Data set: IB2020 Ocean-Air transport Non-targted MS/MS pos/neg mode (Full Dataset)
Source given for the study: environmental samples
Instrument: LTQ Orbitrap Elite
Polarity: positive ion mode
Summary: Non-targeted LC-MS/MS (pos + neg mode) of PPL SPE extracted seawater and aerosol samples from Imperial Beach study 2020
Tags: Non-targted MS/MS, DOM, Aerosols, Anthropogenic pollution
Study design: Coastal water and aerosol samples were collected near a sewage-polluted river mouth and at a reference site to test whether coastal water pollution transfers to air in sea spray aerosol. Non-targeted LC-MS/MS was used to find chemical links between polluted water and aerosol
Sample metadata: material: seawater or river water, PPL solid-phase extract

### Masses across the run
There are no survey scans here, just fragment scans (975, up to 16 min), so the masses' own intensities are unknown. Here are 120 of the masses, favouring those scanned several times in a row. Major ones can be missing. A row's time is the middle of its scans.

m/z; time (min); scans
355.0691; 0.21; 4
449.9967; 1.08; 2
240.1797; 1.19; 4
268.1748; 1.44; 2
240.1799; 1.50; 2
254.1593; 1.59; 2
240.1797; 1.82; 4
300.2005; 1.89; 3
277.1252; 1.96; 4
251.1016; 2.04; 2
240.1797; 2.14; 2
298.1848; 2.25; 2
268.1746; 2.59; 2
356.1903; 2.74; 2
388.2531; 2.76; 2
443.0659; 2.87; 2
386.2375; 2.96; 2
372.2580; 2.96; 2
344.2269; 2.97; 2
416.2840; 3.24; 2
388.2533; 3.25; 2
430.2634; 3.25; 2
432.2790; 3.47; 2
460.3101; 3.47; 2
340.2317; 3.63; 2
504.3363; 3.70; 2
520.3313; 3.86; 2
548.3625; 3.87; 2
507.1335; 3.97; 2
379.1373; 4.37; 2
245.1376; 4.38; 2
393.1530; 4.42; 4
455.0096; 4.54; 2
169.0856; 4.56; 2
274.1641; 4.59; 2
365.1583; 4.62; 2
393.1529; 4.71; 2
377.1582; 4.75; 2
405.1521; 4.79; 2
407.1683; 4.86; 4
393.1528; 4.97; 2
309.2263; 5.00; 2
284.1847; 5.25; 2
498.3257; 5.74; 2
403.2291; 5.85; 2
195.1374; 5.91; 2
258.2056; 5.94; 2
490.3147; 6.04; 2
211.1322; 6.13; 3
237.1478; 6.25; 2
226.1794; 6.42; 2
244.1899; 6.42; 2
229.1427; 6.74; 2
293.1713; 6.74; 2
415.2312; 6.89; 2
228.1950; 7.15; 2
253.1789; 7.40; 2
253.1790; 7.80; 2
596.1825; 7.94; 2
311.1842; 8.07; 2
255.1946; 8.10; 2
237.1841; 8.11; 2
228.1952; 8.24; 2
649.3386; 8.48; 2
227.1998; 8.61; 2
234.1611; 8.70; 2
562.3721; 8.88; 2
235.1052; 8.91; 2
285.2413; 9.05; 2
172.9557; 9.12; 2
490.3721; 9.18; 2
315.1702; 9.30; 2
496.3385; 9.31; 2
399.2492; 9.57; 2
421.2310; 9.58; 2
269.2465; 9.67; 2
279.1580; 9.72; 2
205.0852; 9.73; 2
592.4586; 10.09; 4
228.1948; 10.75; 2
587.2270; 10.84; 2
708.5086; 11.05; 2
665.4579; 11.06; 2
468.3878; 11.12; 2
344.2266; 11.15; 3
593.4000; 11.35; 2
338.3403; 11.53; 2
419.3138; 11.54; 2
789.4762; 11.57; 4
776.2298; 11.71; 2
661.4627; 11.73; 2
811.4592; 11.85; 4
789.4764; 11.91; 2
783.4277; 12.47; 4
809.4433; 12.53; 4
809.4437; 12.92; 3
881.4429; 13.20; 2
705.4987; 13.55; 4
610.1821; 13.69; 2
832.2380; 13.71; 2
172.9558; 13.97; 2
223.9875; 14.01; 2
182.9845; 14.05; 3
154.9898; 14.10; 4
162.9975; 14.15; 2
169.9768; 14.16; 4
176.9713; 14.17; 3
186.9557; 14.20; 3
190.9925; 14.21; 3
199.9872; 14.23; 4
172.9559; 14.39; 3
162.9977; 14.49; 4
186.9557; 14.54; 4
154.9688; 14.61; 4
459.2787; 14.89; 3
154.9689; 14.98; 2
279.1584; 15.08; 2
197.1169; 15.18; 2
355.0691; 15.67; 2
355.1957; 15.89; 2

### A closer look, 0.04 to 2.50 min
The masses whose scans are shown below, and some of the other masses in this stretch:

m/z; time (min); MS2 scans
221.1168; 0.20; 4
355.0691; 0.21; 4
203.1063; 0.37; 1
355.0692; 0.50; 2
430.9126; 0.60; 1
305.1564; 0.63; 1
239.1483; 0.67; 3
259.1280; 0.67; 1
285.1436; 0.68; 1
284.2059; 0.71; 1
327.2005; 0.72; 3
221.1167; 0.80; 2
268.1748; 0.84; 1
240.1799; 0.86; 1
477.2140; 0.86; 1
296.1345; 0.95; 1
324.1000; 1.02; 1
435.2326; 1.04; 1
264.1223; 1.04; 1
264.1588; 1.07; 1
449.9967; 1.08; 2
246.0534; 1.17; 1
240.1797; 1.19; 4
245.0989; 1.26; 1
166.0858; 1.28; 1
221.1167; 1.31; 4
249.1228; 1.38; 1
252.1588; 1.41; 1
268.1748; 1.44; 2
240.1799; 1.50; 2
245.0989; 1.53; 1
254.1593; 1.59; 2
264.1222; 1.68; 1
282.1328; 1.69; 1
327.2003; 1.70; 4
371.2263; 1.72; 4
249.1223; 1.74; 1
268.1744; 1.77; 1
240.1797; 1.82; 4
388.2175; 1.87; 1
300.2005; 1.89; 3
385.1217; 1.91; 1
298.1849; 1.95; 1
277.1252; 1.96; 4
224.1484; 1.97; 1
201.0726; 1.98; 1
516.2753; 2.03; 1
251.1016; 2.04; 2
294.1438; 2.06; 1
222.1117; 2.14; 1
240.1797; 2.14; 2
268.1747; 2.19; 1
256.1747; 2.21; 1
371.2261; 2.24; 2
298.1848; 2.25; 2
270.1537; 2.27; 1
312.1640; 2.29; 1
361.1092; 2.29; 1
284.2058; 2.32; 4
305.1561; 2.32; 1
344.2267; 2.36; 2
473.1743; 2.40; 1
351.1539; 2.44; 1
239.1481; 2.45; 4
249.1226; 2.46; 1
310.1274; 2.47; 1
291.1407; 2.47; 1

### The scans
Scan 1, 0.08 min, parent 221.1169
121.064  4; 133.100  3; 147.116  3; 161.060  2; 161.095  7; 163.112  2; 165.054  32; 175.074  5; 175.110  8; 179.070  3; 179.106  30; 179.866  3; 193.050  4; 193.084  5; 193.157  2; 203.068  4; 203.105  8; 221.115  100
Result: Assigned ions: 203.105 C13H15O2+, 179.106 C11H15O2+, 175.110 C12H15O+, 165.054 C9H9O3+. Ion formula C13H17O3+; adduct and structure open. (p = 1.00)

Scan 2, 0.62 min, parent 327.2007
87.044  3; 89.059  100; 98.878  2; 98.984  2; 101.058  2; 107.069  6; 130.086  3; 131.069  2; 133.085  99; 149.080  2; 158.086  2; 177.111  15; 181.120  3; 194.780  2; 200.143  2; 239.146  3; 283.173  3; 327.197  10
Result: Assigned ions: 177.111 C8H17O4+, 133.085 C6H13O3+, 107.069 C4H11O3+, 89.059 C4H9O2+. heptaethylene glycol, OCCOCCOCCOCCOCCOCCOCCO or a close isomer (C14H30O8, [M+H]+). (p = 0.94).
Chance of each structure for C14H30O8 [M+H]+:
heptaethylene glycol, OCCOCCOCCOCCOCCOCCOCCO: 48%
none of these: 52%

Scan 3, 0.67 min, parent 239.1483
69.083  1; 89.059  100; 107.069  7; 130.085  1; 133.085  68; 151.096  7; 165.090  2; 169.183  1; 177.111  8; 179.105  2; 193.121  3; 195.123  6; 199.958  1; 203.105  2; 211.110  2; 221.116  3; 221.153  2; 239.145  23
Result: Assigned product ions: 133.085 C6H13O3+, 89.059 C4H9O2+. Ion formula C10H23O6+; adduct and structure open. May be an in-source fragment. (p = 1.00)

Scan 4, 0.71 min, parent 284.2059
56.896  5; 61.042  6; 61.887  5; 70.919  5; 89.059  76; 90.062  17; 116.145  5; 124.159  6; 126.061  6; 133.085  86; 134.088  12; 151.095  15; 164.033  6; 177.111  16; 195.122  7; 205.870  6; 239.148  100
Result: Assigned ions: 239.148 C10H23O6+, 195.122 C8H19O5+, 151.095 C6H15O4+, 133.085 C6H13O3+, 89.059 C4H9O2+. Likely formula C12H26O6 ([M+NH4]+, ion C12H30NO6+). (p = 0.91).
Chance of each structure for C12H26O6 [M+NH4]+:
3,6,9,12,15-Pentaoxaheptadecan-1-ol, CCOCCOCCOCCOCCOCCO: 51%
none of these: 49%

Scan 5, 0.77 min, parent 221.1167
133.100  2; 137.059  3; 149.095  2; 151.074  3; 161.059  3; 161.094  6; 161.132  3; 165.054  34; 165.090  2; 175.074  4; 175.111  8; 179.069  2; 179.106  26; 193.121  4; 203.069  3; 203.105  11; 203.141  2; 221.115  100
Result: Assigned ions: 203.105 C13H15O2+, 179.106 C11H15O2+, 175.111 C12H15O+, 165.054 C9H9O3+. Ion formula C13H17O3+; adduct and structure open. (p = 1.00)

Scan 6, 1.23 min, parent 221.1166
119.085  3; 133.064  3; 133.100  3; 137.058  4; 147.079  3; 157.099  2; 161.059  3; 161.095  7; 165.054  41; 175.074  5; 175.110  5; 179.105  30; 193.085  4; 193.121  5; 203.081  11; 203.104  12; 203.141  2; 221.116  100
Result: Fragments: 203.104 C13H15O2+, 193.121 C12H17O2+, 179.105 C11H15O2+, 175.110 C12H15O+, 165.054 C9H9O3+, 161.095 C11H13O+. Ion formula C13H17O3+; adduct and structure open. (p = 1.00)

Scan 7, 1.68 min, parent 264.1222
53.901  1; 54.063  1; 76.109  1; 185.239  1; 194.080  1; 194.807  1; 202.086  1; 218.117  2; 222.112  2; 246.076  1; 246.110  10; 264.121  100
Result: Mass differences fit H2O to 246.110. Ion formula C14H18NO4+; adduct and structure open. A better scan would help confirm this. (p = 0.98)

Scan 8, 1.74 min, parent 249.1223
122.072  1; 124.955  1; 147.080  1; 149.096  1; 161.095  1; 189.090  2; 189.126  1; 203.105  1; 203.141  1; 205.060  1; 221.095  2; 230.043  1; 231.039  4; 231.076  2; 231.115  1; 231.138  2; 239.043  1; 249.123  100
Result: Best ion formula, uncertain: C13H17N2O3+. A better scan would help confirm this.

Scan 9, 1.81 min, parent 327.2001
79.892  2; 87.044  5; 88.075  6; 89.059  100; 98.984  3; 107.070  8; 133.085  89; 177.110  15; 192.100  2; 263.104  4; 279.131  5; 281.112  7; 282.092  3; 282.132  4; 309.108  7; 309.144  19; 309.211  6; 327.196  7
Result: Best structure, with high confidence: heptaethylene glycol, OCCOCCOCCOCCOCCOCCOCCO (C14H30O8, [M+H]+). A better scan would help confirm this. (p = 0.92).
Chance of each structure for C14H30O8 [M+H]+:
heptaethylene glycol, OCCOCCOCCOCCOCCOCCOCCO: 92%
none of these: 8%

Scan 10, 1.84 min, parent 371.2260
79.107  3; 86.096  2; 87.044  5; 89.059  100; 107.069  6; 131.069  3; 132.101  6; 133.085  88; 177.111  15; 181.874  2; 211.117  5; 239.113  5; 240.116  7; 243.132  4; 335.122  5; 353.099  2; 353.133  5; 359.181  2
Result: Assigned product ions: 177.111 C8H17O4+, 133.085 C6H13O3+, 89.059 C4H9O2+. Tentatively Octaethylene glycol, OCCOCCOCCOCCOCCOCCOCCOCCO (C16H34O9, [M+H]+). (p = 0.55).
Chance of each structure for C16H34O9 [M+H]+:
Octaethylene glycol, OCCOCCOCCOCCOCCOCCOCCOCCO: 55%
none of these: 45%

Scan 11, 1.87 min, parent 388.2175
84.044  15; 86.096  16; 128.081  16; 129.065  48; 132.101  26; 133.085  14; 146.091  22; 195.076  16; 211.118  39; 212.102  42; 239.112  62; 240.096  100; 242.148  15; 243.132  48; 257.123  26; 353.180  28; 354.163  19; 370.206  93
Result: Mass differences fit H2O to 370.206, H2O + NH3 to 353.180. Assigned ions: 370.206 C16H28N5O5+, 240.096 C10H14N3O4+, 239.112 C10H15N4O3+. Likely formula C16H29N5O6 ([M+H]+, ion C16H30N5O6+). (p = 0.98).
Chance of each structure for C16H29N5O6 [M+H]+:
Gln-Gln-Leu, CC(C)CC(NC(=O)C(CCC(N)=O)NC(=O)C(N)CCC(N)=O)C(=O)O: 28%
Gln-Gln-Ile, CCC(C)C(NC(=O)C(CCC(N)=O)NC(=O)C(N)CCC(N)=O)C(=O)O: 15%
none of these: 57%

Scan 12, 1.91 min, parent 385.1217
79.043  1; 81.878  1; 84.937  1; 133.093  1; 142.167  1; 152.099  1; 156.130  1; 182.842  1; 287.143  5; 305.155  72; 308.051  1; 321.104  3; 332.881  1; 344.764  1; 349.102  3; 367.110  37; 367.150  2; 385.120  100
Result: Mass differences fit H2O to 367.110, HPO3 to 305.155. Best ion formula, uncertain: C12H27NaO10P+. This ion alone may not settle the call. (p = 0.71)

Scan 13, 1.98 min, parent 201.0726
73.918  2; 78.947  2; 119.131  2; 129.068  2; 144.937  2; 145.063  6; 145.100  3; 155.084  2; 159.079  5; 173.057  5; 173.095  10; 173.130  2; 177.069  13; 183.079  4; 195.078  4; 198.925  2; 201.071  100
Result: Fragments with one fitting formula: 155.084 C12H11+, 129.068 C10H9+. Formula: undetermined. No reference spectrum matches.

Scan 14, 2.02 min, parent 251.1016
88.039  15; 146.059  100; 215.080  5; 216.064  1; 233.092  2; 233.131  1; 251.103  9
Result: Peaks explained: 215.080 C12H11N2O2+, 146.059 C9H8NO+, 88.039 C3H6NO2+. Likely formula C12H14N2O4 ([M+H]+, ion C12H15N2O4+). (p = 0.80).
Chance of each structure for C12H14N2O4 [M+H]+:
COC(=O)C(N)CC1(O)C(=O)Nc2ccccc21 (in silico): 10%
none of these: 90%

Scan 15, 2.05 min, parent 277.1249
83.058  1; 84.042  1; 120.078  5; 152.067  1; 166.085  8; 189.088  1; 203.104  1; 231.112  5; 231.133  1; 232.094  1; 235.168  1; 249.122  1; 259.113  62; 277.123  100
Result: Mass differences fit H2O to 259.113. Best ion formula, uncertain: C10H22NaO7+. This ion alone may not settle the call. (p = 0.51)

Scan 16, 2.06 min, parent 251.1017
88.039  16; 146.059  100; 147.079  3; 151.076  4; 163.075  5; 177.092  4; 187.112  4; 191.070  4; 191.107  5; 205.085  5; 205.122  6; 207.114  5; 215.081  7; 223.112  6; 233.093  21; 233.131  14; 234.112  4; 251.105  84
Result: Formula candidates: C12H15N2O4+ 0.85. If right, neutral C12H14N2O4, [M+H]+. Under C12H15N2O4+: fragments: 146.059 C9H8NO+, 88.039 C3H6NO2+. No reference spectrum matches.

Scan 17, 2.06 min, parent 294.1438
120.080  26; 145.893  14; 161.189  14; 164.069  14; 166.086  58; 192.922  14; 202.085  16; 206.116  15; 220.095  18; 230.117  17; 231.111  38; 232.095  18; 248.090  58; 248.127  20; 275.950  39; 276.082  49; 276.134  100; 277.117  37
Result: Mass differences fit NH3 to 277.117. Best ion formula, uncertain: C14H20N3O4+. This spectrum alone may not be enough to confirm it. (p = 0.82)

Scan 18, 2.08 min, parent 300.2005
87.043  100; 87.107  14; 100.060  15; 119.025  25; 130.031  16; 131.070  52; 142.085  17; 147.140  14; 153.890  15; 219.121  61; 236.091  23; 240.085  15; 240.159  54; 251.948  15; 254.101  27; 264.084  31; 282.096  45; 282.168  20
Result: Best ion formula, uncertain: C12H30NO7+. A better scan would help confirm this.

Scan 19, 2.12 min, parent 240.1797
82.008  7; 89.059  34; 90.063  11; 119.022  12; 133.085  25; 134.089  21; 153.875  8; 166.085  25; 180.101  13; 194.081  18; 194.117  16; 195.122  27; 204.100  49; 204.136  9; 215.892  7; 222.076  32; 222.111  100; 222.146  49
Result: Mass differences fit C2H7N to 195.122. Best ion formula, uncertain: C10H26NO5+. This spectrum alone may not be enough to confirm it.

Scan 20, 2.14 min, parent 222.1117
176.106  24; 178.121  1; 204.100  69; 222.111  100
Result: Mass differences fit H2O to 204.100, CH2O2 to 176.106. Peaks explained: 204.100 C12H14NO2+, 176.106 C11H14NO+. Likely formula C12H15NO3 ([M+H]+, ion C12H16NO3+). (p = 0.90)

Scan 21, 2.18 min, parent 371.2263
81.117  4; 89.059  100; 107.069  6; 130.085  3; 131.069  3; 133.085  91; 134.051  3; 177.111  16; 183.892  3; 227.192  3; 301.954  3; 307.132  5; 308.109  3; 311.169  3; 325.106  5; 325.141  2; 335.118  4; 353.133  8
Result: Fragment formulas: 177.111 C8H17O4+, 133.085 C6H13O3+, 107.069 C4H11O3+, 89.059 C4H9O2+. Tentatively Octaethylene glycol, OCCOCCOCCOCCOCCOCCOCCOCCO (C16H34O9, [M+H]+). (p = 0.56). Likely class: Organooxygen compounds.
Chance of each structure for C16H34O9 [M+H]+:
Octaethylene glycol, OCCOCCOCCOCCOCCOCCOCCOCCO: 56%
none of these: 44%

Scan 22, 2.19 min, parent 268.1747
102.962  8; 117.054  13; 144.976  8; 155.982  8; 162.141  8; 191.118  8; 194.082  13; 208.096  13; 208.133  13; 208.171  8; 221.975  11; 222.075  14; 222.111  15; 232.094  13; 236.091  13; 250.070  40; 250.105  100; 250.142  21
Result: Best ion formula, uncertain: C11H26NO6+. This spectrum alone may not be enough to confirm it.

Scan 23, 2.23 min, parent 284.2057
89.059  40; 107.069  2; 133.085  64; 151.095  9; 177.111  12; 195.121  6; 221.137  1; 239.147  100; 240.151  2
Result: Assigned product ions: 239.147 C10H23O6+, 133.085 C6H13O3+. Likely formula C12H26O6 ([M+NH4]+, ion C12H30NO6+). (p = 0.92).
Chance of each structure for C12H26O6 [M+NH4]+:
3,6,9,12,15-Pentaoxaheptadecan-1-ol, CCOCCOCCOCCOCCOCCO: 52%
none of these: 48%

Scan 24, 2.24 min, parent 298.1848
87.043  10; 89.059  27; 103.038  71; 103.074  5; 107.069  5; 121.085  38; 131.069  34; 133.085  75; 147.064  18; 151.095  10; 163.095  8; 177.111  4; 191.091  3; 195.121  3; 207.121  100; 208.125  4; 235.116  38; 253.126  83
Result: Fragments: 253.126 C10H21O7+, 207.121 C9H19O5+, 133.085 C6H13O3+. Likely formula C12H24O7 ([M+NH4]+, ion C12H28NO7+). (p = 0.97).
Chance of each structure for C12H24O7 [M+NH4]+:
CCOC(=O)COCCOCCOCCOCCO: 48%
none of these: 52%

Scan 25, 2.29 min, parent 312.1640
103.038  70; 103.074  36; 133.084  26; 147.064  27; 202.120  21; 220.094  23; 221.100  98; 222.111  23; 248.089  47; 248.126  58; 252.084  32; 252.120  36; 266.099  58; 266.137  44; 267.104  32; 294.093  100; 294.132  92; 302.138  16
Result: Mass differences fit C2H7N to 267.104, C3H9NO2 to 221.100. Best ion formula, uncertain: C12H26NO8+. A better scan would help confirm this.

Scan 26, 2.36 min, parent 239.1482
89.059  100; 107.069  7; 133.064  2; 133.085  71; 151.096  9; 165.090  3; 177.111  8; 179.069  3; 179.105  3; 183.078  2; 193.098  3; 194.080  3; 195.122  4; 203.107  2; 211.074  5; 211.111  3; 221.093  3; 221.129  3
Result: Tentatively pentaethylene glycol, OCCOCCOCCOCCOCCO (C10H22O6, [M+H]+). (p = 0.60).
Chance of each structure for C10H22O6 [M+H]+:
pentaethylene glycol, OCCOCCOCCOCCOCCO: 60%
none of these: 40%

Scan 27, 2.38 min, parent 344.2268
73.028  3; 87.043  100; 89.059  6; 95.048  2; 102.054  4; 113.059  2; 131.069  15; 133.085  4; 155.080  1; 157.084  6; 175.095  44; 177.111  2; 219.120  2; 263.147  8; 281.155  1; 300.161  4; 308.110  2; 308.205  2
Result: Fragments: 175.095 C8H15O4+, 131.069 C6H11O3+, 87.043 C4H7O2+. Tentatively heptaethylene glycol, OCCOCCOCCOCCOCCOCCOCCO (C14H30O8, [M+NH4]+). (p = 0.66).
Chance of each structure for C14H30O8 [M+NH4]+:
heptaethylene glycol, OCCOCCOCCOCCOCCOCCOCCO: 66%
none of these: 34%

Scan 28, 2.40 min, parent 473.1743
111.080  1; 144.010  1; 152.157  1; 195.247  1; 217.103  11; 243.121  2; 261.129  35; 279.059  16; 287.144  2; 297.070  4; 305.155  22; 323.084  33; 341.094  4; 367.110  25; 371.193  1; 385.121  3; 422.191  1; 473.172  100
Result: Peaks explained: 323.084 C10H21NaO8P+, 261.129 C10H22NaO6+. Likely formula C16H35O12P ([M+Na]+, ion C16H35NaO12P+). (p = 0.75).
Chance of each structure for C16H35O12P [M+Na]+:
O=P(O)(O)OCCOCCOCCOCCOCCOCCOCCOCCO (in silico): 14%
none of these: 86%

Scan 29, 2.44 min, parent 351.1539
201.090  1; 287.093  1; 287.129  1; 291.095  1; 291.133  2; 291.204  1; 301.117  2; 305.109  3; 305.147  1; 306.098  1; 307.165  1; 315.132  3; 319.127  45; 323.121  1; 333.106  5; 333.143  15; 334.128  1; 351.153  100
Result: Fragments: 333.143 C17H21N2O5+, 319.127 C16H19N2O5+, 315.132 C17H19N2O4+, 291.133 C15H19N2O4+. Best ion formula, uncertain: C17H23N2O6+. (p = 0.85)

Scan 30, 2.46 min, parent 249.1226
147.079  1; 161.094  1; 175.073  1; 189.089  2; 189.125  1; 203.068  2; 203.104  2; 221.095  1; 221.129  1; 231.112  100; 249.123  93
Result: Mass differences fit H2O to 231.112. Likely formula C13H16N2O3 ([M+H]+, ion C13H17N2O3+). (p = 0.72).
Chance of each structure for C13H16N2O3 [M+H]+:
CC1=C(N2CC2)C(=O)C(CCO)=C(N2CC2)C1=O: 7%
Cc1c(CO)c2c(n1C)C(=O)C=C(N(C)C)C2=O: 7%
none of these: 86%

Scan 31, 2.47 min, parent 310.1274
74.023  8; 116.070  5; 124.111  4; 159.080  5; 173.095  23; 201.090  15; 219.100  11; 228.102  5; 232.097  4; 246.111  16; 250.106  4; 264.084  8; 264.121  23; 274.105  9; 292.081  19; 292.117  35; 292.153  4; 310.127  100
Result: Peaks explained: 292.117 C15H18NO5+, 173.095 C12H13O+. Ion formula C15H20NO6+; adduct and structure open. (p = 0.90)

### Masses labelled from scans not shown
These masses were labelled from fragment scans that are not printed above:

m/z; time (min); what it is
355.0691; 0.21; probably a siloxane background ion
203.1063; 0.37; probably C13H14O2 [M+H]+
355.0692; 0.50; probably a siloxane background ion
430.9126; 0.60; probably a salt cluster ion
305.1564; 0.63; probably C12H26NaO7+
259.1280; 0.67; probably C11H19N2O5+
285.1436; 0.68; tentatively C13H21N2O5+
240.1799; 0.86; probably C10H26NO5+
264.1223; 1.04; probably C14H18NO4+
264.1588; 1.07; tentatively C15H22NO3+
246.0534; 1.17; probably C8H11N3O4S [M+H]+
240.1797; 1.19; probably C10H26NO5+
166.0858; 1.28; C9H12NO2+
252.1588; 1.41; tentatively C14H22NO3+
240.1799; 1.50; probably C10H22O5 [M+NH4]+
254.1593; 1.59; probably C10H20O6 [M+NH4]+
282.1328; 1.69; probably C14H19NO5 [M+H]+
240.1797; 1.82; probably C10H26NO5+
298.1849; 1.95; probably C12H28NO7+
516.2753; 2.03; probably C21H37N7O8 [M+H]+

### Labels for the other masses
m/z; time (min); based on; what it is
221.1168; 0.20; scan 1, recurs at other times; C13H17O3+ (perhaps background, or a peak's tail)
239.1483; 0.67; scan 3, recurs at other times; C10H23O6+ (perhaps background, or a peak's tail)
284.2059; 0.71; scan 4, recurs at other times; probably C12H26O6 [M+NH4]+ (perhaps background, or a peak's tail)
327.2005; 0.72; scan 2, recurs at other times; heptaethylene glycol or an isomer, C14H30O8 [M+H]+, usually a lab contaminant (perhaps background, or a peak's tail)
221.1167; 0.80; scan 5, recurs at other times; C13H17O3+ (perhaps background, or a peak's tail)
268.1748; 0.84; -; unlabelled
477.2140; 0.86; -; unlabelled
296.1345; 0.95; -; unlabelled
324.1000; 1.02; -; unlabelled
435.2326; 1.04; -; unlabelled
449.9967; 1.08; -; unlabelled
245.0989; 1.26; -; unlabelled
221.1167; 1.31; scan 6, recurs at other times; C13H17O3+ (perhaps background, or a peak's tail)
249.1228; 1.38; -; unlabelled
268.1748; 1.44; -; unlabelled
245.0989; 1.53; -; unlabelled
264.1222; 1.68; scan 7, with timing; probably [M+H-H2O]+ of the molecule that gives 282.1328 (C14H19NO5)
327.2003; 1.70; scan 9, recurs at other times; likely heptaethylene glycol, C14H30O8 [M+H]+, usually a lab contaminant (perhaps background, or a peak's tail)
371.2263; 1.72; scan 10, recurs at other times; tentatively Octaethylene glycol, C16H34O9 [M+H]+, usually a lab contaminant (perhaps background, or a peak's tail)
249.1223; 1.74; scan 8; tentatively C13H17N2O3+
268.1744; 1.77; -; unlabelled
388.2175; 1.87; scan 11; probably C16H29N5O6 [M+H]+
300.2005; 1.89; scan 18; tentatively C12H30NO7+, in a PEG-type series, so probably a contaminant
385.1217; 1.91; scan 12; tentatively C12H27NaO10P+
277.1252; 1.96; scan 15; tentatively C10H22NaO7+
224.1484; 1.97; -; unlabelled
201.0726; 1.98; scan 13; unlabelled
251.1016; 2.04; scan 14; probably C12H14N2O4 [M+H]+
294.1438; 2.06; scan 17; tentatively C14H20N3O4+
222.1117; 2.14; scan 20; probably C12H15NO3 [M+H]+
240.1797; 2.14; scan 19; tentatively C10H26NO5+
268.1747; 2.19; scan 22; tentatively C11H26NO6+
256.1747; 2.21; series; probably a PEG-type polymer or detergent, one of a series with steps of C2H4O
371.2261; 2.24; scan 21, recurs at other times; tentatively Octaethylene glycol, C16H34O9 [M+H]+, usually a lab contaminant (perhaps background, or a peak's tail)
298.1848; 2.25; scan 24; probably C12H24O7 [M+NH4]+
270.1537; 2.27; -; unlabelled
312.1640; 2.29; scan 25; tentatively C12H26NO8+
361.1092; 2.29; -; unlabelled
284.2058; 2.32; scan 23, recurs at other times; probably C12H26O6 [M+NH4]+ (perhaps background, or a peak's tail)
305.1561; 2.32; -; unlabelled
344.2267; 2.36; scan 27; tentatively heptaethylene glycol, C14H30O8 [M+NH4]+, usually a lab contaminant
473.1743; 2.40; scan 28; probably C16H35O12P [M+Na]+
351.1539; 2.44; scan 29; tentatively C17H23N2O6+
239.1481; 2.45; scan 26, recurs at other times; tentatively pentaethylene glycol, C10H22O6 [M+H]+, usually a lab contaminant (perhaps background, or a peak's tail)
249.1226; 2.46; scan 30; probably C13H16N2O3 [M+H]+
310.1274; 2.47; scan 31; C15H20NO6+
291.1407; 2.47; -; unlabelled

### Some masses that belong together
- At 1.69 min, 2 masses probably come from one molecule, C14H19NO5: 282.1328 [M+H]+ and 264.1222 [M+H-H2O]+.